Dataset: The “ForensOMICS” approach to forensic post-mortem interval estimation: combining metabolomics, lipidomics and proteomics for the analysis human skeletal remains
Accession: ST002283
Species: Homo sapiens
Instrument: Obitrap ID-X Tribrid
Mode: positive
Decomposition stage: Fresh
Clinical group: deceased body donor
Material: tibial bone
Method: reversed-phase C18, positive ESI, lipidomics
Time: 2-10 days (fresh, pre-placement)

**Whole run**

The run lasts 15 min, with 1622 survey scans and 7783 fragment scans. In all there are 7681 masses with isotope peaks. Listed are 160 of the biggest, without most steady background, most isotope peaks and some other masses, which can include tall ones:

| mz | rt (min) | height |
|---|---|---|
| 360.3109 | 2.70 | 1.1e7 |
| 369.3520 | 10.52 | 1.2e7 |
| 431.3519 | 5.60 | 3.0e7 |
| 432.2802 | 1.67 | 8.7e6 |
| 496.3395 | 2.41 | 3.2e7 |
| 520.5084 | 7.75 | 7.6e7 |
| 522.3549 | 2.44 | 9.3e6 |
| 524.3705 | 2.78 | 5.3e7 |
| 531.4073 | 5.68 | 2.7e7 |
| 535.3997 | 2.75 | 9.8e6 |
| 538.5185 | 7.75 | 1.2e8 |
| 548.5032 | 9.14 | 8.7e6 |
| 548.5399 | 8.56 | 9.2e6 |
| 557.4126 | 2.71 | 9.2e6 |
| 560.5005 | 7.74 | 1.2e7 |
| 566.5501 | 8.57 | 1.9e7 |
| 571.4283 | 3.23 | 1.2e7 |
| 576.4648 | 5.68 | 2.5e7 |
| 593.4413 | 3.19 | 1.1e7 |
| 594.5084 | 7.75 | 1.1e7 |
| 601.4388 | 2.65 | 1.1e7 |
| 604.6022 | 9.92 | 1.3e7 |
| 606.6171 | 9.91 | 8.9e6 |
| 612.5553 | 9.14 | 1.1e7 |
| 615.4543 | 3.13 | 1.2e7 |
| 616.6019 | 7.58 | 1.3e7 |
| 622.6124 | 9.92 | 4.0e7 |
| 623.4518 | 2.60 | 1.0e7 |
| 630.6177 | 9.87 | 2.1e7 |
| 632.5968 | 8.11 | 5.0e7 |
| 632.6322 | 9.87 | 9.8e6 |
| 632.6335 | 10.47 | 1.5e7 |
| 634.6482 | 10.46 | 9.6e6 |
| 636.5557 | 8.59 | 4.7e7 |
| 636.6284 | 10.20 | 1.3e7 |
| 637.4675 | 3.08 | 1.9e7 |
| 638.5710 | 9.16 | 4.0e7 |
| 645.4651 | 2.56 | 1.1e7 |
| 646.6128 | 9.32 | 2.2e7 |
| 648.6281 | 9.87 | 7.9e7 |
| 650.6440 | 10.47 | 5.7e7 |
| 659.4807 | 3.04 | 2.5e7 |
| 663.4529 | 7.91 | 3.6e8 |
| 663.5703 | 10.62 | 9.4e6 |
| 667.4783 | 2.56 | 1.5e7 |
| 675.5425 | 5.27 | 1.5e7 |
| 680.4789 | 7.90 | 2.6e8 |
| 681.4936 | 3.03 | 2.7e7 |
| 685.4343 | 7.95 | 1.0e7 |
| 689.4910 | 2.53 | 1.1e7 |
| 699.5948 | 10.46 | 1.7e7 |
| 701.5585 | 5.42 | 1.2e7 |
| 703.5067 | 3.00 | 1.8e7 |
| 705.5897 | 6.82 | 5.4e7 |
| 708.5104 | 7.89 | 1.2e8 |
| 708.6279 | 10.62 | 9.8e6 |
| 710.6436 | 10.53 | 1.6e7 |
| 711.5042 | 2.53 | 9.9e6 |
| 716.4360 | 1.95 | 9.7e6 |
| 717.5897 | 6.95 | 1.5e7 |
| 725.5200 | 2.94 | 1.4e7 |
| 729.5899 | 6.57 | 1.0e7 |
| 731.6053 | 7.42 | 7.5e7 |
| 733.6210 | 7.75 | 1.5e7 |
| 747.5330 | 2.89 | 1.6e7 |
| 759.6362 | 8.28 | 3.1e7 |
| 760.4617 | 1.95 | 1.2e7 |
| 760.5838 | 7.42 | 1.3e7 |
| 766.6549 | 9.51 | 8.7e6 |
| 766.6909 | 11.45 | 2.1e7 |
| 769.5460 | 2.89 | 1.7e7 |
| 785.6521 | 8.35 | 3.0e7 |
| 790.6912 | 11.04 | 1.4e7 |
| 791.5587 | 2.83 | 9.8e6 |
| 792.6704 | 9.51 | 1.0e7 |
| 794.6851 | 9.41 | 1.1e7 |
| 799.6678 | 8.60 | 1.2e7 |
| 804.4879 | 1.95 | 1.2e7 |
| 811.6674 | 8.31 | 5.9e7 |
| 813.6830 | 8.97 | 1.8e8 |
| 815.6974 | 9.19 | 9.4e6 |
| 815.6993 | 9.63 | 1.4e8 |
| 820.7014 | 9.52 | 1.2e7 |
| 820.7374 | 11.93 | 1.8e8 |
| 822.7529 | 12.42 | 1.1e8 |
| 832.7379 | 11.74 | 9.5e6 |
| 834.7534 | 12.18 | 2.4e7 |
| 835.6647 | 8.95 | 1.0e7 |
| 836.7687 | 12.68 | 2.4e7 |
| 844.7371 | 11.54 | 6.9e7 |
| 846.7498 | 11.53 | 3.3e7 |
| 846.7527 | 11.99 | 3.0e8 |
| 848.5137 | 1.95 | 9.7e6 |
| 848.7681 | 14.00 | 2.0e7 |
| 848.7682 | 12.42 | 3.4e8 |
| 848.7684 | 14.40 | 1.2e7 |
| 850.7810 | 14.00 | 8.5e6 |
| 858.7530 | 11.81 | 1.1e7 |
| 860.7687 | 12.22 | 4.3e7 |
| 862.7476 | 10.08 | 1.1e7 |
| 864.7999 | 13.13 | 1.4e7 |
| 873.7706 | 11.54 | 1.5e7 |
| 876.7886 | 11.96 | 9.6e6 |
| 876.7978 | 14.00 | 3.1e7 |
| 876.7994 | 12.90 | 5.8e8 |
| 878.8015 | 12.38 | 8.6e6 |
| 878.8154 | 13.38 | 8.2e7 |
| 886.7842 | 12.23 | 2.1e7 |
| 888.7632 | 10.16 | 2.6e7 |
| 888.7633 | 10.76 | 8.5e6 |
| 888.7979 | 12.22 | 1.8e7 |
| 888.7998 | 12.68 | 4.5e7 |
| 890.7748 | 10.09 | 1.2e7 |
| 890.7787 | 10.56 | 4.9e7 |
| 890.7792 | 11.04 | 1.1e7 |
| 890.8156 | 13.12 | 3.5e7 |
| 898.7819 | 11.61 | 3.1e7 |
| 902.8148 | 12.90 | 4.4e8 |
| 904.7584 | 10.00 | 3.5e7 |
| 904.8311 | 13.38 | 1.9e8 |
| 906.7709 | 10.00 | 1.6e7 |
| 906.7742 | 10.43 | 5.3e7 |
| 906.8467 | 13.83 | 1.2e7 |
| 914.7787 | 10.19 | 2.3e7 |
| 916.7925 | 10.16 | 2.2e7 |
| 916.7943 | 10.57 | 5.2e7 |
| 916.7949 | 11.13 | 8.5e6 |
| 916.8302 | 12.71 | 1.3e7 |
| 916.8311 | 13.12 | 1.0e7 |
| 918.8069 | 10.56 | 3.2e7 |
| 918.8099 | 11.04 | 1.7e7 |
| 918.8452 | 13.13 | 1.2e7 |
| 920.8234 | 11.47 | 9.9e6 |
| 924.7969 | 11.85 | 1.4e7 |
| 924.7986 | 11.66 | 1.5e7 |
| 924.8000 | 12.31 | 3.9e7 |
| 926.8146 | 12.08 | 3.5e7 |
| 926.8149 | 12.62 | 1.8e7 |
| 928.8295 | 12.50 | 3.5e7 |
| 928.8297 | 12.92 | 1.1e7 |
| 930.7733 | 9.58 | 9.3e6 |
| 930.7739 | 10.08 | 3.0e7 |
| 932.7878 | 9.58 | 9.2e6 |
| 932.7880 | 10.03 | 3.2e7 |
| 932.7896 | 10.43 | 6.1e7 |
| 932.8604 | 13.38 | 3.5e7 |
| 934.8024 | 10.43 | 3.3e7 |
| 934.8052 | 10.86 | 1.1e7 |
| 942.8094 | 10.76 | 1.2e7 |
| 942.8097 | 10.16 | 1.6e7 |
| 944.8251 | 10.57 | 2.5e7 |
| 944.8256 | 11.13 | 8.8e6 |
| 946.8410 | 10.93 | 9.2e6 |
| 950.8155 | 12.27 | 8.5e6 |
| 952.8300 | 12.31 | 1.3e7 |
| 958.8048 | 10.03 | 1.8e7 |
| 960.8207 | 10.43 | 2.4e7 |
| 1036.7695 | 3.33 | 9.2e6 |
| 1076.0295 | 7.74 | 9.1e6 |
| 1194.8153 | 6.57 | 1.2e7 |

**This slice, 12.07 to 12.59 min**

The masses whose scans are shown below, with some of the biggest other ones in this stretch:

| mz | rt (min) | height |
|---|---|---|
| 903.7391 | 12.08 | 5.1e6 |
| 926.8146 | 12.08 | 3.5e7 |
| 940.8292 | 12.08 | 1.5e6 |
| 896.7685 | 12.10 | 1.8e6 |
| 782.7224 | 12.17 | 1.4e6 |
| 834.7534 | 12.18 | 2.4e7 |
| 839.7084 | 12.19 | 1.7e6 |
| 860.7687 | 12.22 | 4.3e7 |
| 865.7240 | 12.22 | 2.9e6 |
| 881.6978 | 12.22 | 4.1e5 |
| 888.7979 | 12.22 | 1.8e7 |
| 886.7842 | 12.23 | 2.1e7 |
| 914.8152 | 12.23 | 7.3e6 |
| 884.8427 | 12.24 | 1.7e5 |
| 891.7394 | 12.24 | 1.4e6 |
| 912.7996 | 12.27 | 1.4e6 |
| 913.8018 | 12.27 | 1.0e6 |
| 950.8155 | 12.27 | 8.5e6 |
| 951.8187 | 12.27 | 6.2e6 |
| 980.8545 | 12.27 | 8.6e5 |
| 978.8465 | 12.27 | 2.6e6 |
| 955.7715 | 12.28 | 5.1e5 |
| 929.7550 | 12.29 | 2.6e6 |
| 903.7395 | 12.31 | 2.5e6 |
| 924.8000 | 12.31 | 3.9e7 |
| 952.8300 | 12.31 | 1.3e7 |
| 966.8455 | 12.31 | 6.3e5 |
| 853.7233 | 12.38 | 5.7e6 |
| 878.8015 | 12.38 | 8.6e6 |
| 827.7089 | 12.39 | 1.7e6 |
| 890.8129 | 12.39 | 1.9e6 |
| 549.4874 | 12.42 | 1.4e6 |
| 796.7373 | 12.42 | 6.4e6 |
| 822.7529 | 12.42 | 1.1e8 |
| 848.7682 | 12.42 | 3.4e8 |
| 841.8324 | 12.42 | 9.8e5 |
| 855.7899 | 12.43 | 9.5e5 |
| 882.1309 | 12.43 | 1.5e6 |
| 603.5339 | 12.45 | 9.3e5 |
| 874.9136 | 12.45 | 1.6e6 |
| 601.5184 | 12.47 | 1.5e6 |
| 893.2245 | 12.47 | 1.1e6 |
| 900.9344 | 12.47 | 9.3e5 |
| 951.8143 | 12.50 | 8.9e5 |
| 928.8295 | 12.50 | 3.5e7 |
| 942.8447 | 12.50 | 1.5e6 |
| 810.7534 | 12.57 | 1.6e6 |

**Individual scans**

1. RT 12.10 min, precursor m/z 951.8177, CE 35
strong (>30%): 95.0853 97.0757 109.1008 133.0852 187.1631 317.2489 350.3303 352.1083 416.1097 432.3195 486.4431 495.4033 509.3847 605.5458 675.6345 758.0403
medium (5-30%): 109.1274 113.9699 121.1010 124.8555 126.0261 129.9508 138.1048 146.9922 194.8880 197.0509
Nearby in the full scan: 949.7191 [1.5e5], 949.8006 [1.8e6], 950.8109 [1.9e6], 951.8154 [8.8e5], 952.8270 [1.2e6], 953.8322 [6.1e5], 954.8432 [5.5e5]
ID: Ion formula probably C61H108NO6+. The selected precursor is its M+1 isotope peak.

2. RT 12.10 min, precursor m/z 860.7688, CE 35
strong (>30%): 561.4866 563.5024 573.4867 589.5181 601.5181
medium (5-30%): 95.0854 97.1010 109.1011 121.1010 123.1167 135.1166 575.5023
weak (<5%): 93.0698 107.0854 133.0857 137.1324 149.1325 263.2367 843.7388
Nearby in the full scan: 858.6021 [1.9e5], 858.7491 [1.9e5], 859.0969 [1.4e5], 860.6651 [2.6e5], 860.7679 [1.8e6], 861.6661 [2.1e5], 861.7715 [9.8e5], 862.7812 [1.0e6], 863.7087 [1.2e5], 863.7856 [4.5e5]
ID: triacylglycerol; TG 51:3; C54H98O6; [M+NH4]+.
Peak formulas, by exact mass: 93.0698 C7H9+; 95.0854 C7H11+; 97.1010 C7H13+; 107.0854 C8H11+; 109.1011 C8H13+; 121.1010 C9H13+; 123.1167 C9H15+; 135.1166 C10H15+; 263.2367 C18H31O+; 561.4866 C36H65O4+; 563.5024 C36H67O4+; 573.4867 C37H65O4+; 575.5023 C37H67O4+; 589.5181 C38H69O4+; 601.5181 C39H69O4+

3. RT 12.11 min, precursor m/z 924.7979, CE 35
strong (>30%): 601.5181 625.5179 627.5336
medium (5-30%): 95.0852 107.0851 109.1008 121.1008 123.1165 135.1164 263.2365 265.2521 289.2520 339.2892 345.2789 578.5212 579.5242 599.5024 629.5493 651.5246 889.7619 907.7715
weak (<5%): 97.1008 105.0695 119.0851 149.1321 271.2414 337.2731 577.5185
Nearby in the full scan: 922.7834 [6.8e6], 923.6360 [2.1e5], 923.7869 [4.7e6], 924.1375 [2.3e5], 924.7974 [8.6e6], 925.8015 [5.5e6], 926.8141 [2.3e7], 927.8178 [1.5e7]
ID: Lipid: TG 56:6 (C59H102O6, [M+NH4]+).
Peak formulas, by exact mass: 95.0852 C7H11+; 97.1008 C7H13+; 105.0695 C8H9+; 107.0851 C8H11+; 109.1008 C8H13+; 119.0851 C9H11+; 121.1008 C9H13+; 123.1165 C9H15+; 135.1164 C10H15+; 149.1321 C11H17+; 263.2365 C18H31O+; 265.2521 C18H33O+; 271.2414 C20H31+; 289.2520 C20H33O+; 337.2731 C21H37O3+; 339.2892 C21H39O3+; 345.2789 C23H37O2+; 577.5185 C37H69O4+; 599.5024 C39H67O4+; 601.5181 C39H69O4+; 625.5179 C41H69O4+; 627.5336 C41H71O4+; 629.5493 C41H73O4+; 889.7619 C59H101O5+ loss of H2O + NH3; 907.7715 C59H103O6+ loss of NH3

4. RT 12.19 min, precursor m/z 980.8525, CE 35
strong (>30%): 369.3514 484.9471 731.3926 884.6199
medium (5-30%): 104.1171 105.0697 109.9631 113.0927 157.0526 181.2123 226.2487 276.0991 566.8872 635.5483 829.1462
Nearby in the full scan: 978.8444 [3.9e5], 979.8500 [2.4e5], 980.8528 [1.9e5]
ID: Ion formula probably C63H112NO6+. The selected precursor is its M+2 isotope peak.

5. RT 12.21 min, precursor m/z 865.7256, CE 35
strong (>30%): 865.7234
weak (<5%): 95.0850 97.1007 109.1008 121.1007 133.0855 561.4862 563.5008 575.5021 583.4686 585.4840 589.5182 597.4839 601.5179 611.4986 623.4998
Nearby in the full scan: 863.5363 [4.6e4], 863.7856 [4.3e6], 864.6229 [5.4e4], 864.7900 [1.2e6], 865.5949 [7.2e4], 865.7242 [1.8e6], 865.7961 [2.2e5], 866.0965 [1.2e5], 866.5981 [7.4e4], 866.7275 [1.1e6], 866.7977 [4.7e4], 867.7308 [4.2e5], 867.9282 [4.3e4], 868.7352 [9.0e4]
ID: Appears at about the same time as scan 2, and the two masses fit one molecule, C54H98O6, as [M+NH4]+ there and [M+Na]+ here. That would make the ion C54H98NaO6+.
Peak formulas, by exact mass: 95.0850 C7H11+; 97.1007 C7H13+; 109.1008 C8H13+; 121.1007 C9H13+; 561.4862 C36H65O4+; 575.5021 C37H67O4+; 589.5182 C38H69O4+; 601.5179 C39H69O4+; 611.4986 C38H68NaO4+; 623.4998 C39H68NaO4+; 865.7234 C54H98NaO6+ (precursor)

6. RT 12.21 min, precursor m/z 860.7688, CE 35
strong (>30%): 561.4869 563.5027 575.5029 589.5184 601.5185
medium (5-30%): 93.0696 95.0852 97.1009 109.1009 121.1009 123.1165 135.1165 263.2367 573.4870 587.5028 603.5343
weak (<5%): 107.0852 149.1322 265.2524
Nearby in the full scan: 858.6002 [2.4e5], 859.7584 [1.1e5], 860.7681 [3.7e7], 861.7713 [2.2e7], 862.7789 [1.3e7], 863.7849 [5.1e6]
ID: Level 3: TG 51:3 | C54H98O6 | [M+NH4]+.
Peak formulas, by exact mass: 93.0696 C7H9+; 95.0852 C7H11+; 97.1009 C7H13+; 107.0852 C8H11+; 109.1009 C8H13+; 121.1009 C9H13+; 123.1165 C9H15+; 135.1165 C10H15+; 149.1322 C11H17+; 263.2367 C18H31O+; 265.2524 C18H33O+; 561.4869 C36H65O4+; 563.5027 C36H67O4+; 573.4870 C37H65O4+; 575.5029 C37H67O4+; 587.5028 C38H67O4+; 589.5184 C38H69O4+; 601.5185 C39H69O4+; 603.5343 C39H71O4+

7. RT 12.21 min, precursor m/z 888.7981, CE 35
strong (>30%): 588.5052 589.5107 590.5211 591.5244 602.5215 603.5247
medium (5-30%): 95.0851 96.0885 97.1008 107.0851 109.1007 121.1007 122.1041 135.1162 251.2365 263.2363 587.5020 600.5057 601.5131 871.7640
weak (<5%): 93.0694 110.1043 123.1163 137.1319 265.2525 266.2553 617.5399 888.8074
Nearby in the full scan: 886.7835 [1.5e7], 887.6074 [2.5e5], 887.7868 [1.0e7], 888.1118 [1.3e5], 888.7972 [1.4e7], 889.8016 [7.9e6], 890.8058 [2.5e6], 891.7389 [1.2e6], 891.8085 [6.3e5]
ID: Ion formula C56H106NO6+; adduct and structure open.

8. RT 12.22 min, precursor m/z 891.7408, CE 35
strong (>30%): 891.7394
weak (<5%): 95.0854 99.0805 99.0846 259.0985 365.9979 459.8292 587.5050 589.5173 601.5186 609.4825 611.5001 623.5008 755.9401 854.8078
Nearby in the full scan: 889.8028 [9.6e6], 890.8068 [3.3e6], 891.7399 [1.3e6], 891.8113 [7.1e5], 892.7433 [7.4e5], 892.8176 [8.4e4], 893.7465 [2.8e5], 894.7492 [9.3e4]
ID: Ion formula probably C56H100NaO6+.
Peak formulas, by exact mass: 95.0854 C7H11+; 99.0805 C6H11O+; 589.5173 C38H69O4+; 601.5186 C39H69O4+; 609.4825 C38H66NaO4+; 891.7394 C56H100NaO6+ (precursor)

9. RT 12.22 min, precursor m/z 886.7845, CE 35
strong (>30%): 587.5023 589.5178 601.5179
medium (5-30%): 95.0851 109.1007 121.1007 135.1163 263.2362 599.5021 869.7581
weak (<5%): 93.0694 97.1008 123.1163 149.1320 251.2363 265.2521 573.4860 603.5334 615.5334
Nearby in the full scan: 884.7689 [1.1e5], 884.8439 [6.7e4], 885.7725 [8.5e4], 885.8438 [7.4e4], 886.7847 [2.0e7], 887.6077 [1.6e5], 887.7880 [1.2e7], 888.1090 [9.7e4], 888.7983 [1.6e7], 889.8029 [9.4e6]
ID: triacylglycerol; TG 53:4; C56H100O6; [M+NH4]+.
Peak formulas, by exact mass: 95.0851 C7H11+; 97.1008 C7H13+; 109.1007 C8H13+; 121.1007 C9H13+; 123.1163 C9H15+; 135.1163 C10H15+; 149.1320 C11H17+; 263.2362 C18H31O+; 265.2521 C18H33O+; 587.5023 C38H67O4+; 589.5178 C38H69O4+; 599.5021 C39H67O4+; 601.5179 C39H69O4+; 615.5334 C40H71O4+; 869.7581 C56H101O6+ loss of NH3

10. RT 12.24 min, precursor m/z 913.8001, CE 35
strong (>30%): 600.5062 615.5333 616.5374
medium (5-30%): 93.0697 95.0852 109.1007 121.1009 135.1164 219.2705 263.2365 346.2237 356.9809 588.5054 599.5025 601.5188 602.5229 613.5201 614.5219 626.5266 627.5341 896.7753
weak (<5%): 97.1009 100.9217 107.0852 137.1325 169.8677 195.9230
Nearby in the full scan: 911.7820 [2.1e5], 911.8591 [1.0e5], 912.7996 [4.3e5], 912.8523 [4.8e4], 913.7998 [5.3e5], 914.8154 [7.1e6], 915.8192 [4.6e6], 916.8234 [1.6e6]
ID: Ion formula C58H106NO6+; adduct and structure open. The selected precursor is its M+1 isotope peak.

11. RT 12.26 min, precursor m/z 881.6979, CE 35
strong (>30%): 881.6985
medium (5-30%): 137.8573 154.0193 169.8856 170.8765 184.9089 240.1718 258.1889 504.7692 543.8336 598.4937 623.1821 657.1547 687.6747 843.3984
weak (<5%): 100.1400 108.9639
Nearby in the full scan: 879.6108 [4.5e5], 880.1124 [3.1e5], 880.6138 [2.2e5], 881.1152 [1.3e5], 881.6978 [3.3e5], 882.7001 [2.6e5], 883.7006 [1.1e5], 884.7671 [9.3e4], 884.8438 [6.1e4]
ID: Comes out with scan 2, and the two masses fit one molecule, C54H98O6, as [M+NH4]+ there and [M+K]+ here. So this ion is probably C54H98KO6+.

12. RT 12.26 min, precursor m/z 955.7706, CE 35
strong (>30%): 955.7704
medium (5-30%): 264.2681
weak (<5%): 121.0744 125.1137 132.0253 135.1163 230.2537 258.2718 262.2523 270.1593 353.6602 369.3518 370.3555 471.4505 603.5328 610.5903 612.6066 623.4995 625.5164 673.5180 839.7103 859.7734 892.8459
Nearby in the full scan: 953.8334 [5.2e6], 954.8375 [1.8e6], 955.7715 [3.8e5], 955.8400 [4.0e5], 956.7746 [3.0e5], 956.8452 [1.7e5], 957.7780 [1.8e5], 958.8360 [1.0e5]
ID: Ion formula probably C61H104NaO6+. This scan alone may not settle the call. The spectrum may be mixed.

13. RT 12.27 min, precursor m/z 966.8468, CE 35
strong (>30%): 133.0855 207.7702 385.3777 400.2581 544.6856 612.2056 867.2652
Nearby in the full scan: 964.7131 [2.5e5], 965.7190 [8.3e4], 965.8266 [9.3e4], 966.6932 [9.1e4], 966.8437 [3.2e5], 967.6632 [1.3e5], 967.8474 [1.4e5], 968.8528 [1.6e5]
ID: Likely formula C62H108O6 ([M+NH4]+, ion C62H112NO6+).

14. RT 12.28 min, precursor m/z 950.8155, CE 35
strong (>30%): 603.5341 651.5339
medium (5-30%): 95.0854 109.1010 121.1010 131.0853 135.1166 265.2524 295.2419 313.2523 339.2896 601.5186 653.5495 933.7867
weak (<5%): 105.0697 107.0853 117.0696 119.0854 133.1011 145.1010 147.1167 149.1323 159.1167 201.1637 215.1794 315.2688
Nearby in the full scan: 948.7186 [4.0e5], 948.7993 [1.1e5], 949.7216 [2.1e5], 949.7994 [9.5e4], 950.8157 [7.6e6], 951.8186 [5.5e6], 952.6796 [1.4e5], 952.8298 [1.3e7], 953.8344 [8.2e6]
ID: Lipid: TG 58:7 (C61H104O6, [M+NH4]+).
Peak formulas, by exact mass: 95.0854 C7H11+; 105.0697 C8H9+; 107.0853 C8H11+; 109.1010 C8H13+; 119.0854 C9H11+; 121.1010 C9H13+; 131.0853 C10H11+; 135.1166 C10H15+; 145.1010 C11H13+; 215.1794 C16H23+; 265.2524 C18H33O+; 295.2419 C22H31+; 313.2523 C22H33O+; 339.2896 C21H39O3+; 601.5186 C39H69O4+; 603.5341 C39H71O4+; 651.5339 C43H71O4+; 653.5495 C43H73O4+; 933.7867 C61H105O6+ loss of NH3

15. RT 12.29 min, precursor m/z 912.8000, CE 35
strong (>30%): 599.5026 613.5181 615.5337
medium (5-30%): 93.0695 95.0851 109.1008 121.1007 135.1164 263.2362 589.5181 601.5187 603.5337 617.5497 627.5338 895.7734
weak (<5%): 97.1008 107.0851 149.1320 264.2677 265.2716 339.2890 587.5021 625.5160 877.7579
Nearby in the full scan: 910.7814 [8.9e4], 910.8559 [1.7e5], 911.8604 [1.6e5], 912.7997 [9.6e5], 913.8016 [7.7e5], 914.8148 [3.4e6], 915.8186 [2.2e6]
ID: Level 3: TG 55:5 | C58H102O6 | [M+NH4]+. Sum composition; the individual chains are not resolved.
Peak formulas, by exact mass: 93.0695 C7H9+; 95.0851 C7H11+; 107.0851 C8H11+; 109.1008 C8H13+; 121.1007 C9H13+; 135.1164 C10H15+; 263.2362 C18H31O+; 264.2677 C18H34N+; 339.2890 C21H39O3+; 587.5021 C38H67O4+; 589.5181 C38H69O4+; 599.5026 C39H67O4+; 601.5187 C39H69O4+; 603.5337 C39H71O4+; 613.5181 C40H69O4+; 615.5337 C40H71O4+; 617.5497 C40H73O4+; 627.5338 C41H71O4+; 895.7734 C58H103O6+ loss of NH3

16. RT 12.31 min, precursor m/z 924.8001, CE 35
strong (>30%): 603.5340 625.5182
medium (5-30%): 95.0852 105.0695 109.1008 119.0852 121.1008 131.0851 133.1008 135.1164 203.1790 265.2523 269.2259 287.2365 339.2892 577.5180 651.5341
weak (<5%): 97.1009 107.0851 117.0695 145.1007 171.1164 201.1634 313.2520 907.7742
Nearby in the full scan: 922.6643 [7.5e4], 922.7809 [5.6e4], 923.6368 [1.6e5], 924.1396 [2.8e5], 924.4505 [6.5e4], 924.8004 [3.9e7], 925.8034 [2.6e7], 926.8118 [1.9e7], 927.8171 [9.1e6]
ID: triacylglycerol; TG 56:6; C59H102O6; [M+NH4]+.
Peak formulas, by exact mass: 95.0852 C7H11+; 105.0695 C8H9+; 109.1008 C8H13+; 119.0852 C9H11+; 121.1008 C9H13+; 131.0851 C10H11+; 135.1164 C10H15+; 203.1790 C15H23+; 265.2523 C18H33O+; 269.2259 C20H29+; 287.2365 C20H31O+; 313.2520 C22H33O+; 339.2892 C21H39O3+; 577.5180 C37H69O4+; 603.5340 C39H71O4+; 625.5182 C41H69O4+; 651.5341 C43H71O4+; 907.7742 C59H103O6+ loss of NH3

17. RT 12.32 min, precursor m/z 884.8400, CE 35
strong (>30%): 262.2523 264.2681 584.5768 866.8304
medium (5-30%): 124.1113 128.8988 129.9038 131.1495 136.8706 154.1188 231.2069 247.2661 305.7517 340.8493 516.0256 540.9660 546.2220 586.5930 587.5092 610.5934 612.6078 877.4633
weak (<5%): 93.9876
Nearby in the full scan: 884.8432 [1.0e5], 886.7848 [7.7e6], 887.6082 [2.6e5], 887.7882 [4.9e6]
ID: Losses from the precursor: H2O to 866.8304. Low-mass fragments fit 124.1113 C8H14N+. No formula scored well. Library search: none.

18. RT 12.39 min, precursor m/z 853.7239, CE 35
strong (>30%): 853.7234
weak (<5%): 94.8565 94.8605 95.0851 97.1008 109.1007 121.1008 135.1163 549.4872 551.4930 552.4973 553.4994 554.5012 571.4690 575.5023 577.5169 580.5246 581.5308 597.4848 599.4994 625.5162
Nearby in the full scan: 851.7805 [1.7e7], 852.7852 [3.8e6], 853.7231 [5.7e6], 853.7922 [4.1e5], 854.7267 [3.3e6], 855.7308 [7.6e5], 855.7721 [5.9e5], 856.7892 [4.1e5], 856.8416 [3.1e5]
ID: Likely formula C53H98O6 ([M+Na]+, ion C53H98NaO6+). Confidence 0.97. Class: Glycerolipids.
Peak formulas, by exact mass: 95.0851 C7H11+; 97.1008 C7H13+; 109.1007 C8H13+; 121.1008 C9H13+; 135.1163 C10H15+; 549.4872 C35H65O4+; 575.5023 C37H67O4+; 597.4848 C37H66NaO4+; 625.5162 C39H70NaO4+; 853.7234 C53H98NaO6+ (precursor)

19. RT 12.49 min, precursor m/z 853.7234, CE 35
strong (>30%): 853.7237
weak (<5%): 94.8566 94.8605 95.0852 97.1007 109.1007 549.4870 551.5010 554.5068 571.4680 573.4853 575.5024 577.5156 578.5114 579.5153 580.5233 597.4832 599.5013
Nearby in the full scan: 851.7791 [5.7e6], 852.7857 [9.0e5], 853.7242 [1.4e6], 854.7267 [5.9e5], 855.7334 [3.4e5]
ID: Likely formula C53H98O6 ([M+Na]+, ion C53H98NaO6+). Confidence 0.96. Class: Glycerolipids.
Peak formulas, by exact mass: 95.0852 C7H11+; 97.1007 C7H13+; 109.1007 C8H13+; 549.4870 C35H65O4+; 571.4680 C35H64NaO4+; 575.5024 C37H67O4+; 597.4832 C37H66NaO4+; 853.7237 C53H98NaO6+ (precursor)

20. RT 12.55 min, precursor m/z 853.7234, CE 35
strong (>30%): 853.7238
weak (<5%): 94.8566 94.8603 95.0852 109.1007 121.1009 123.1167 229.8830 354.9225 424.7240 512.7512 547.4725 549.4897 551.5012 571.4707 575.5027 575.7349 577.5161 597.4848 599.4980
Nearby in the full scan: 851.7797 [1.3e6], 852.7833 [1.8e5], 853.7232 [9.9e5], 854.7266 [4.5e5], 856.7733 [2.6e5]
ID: Likely formula C53H98O6 ([M+Na]+, ion C53H98NaO6+). Confidence 0.95. Class: Glycerolipids.
Peak formulas, by exact mass: 95.0852 C7H11+; 109.1007 C8H13+; 121.1009 C9H13+; 123.1167 C9H15+; 547.4725 C35H63O4+; 571.4707 C37H63O4+; 575.5027 C37H67O4+; 597.4848 C37H66NaO4+; 599.4980 C37H68NaO4+; 853.7238 C53H98NaO6+ (precursor)

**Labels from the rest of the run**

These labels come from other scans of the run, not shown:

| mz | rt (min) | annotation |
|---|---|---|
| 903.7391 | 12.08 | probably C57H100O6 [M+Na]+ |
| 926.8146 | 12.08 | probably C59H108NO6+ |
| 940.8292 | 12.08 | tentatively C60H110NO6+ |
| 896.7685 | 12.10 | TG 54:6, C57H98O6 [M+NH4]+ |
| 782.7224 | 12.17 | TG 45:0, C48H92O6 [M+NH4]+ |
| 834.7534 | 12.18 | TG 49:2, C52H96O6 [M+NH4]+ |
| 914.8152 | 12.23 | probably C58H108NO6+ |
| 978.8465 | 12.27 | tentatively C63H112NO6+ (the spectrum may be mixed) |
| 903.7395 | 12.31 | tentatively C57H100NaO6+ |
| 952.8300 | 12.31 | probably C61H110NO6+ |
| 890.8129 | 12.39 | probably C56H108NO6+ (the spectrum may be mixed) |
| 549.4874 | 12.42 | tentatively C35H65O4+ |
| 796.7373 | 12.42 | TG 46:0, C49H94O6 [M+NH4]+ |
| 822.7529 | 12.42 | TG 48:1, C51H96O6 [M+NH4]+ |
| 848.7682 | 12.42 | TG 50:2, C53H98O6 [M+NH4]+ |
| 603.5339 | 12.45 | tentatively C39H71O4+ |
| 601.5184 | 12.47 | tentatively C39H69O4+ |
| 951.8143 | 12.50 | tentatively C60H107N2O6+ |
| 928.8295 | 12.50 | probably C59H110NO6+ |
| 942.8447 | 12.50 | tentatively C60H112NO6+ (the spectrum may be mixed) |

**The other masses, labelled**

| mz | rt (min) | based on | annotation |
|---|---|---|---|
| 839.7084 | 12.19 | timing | probably [M+Na]+ of the molecule that gives 834.7534 (TG 49:2) |
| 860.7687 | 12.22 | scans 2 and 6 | TG 51:3, C54H98O6 [M+NH4]+ |
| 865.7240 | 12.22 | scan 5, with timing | probably [M+Na]+ of the molecule that gives 860.7687 (TG 51:3) |
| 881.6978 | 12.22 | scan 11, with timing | probably [M+K]+ of the molecule that gives 860.7687 (TG 51:3) |
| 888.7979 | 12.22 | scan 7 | probably C56H106NO6+ |
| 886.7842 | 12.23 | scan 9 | TG 53:4, C56H100O6 [M+NH4]+ |
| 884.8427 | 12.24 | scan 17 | unknown |
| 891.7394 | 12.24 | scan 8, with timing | probably [M+Na]+ of the molecule that gives 886.7842 (TG 53:4) |
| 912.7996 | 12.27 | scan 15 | TG 55:5, C58H102O6 [M+NH4]+ |
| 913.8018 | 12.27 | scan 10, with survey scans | probably an isotope peak of 912.7996 |
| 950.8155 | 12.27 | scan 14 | TG 58:7, C61H104O6 [M+NH4]+ |
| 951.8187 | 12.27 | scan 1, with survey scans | probably an isotope peak of 950.8155 |
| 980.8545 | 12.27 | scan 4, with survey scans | probably an isotope peak of 978.8465 |
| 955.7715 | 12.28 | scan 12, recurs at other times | tentatively C61H104NaO6+ (the spectrum may be mixed) (perhaps background, or a peak's tail) |
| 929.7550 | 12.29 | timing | probably [M+Na]+ of the molecule that gives 924.8000 (TG 56:6) |
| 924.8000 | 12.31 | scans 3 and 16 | TG 56:6, C59H102O6 [M+NH4]+ |
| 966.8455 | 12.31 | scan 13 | probably C62H108O6 [M+NH4]+ |
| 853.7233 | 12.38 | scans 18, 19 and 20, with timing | probably [M+Na]+ of the molecule that gives 848.7682 (TG 50:2) |
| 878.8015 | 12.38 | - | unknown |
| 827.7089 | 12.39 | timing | probably [M+Na]+ of the molecule that gives 822.7529 (TG 48:1) |
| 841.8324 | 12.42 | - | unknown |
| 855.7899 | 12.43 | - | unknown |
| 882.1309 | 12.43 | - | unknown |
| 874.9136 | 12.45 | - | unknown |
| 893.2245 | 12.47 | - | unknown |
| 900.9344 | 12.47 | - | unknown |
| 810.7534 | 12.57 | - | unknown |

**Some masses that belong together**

- At 12.18 min, 2 masses probably come from one molecule, TG 49:2 (C52H96O6): 834.7534 [M+NH4]+ and 839.7084 [M+Na]+.
- At 12.22 min, 3 masses probably come from one molecule, TG 51:3 (C54H98O6): 860.7687 [M+NH4]+, 865.7240 [M+Na]+ and 881.6978 [M+K]+.
- At 12.23 min, 2 masses probably come from one molecule, TG 53:4 (C56H100O6): 886.7842 [M+NH4]+ and 891.7394 [M+Na]+.
- At 12.31 min, 2 masses probably come from one molecule, TG 56:6 (C59H102O6): 924.8000 [M+NH4]+ and 929.7550 [M+Na]+.
- At 12.42 min, 2 masses probably come from one molecule, TG 50:2 (C53H98O6): 848.7682 [M+NH4]+ and 853.7233 [M+Na]+.
- At 12.42 min, 2 masses probably come from one molecule, TG 48:1 (C51H96O6): 822.7529 [M+NH4]+ and 827.7089 [M+Na]+.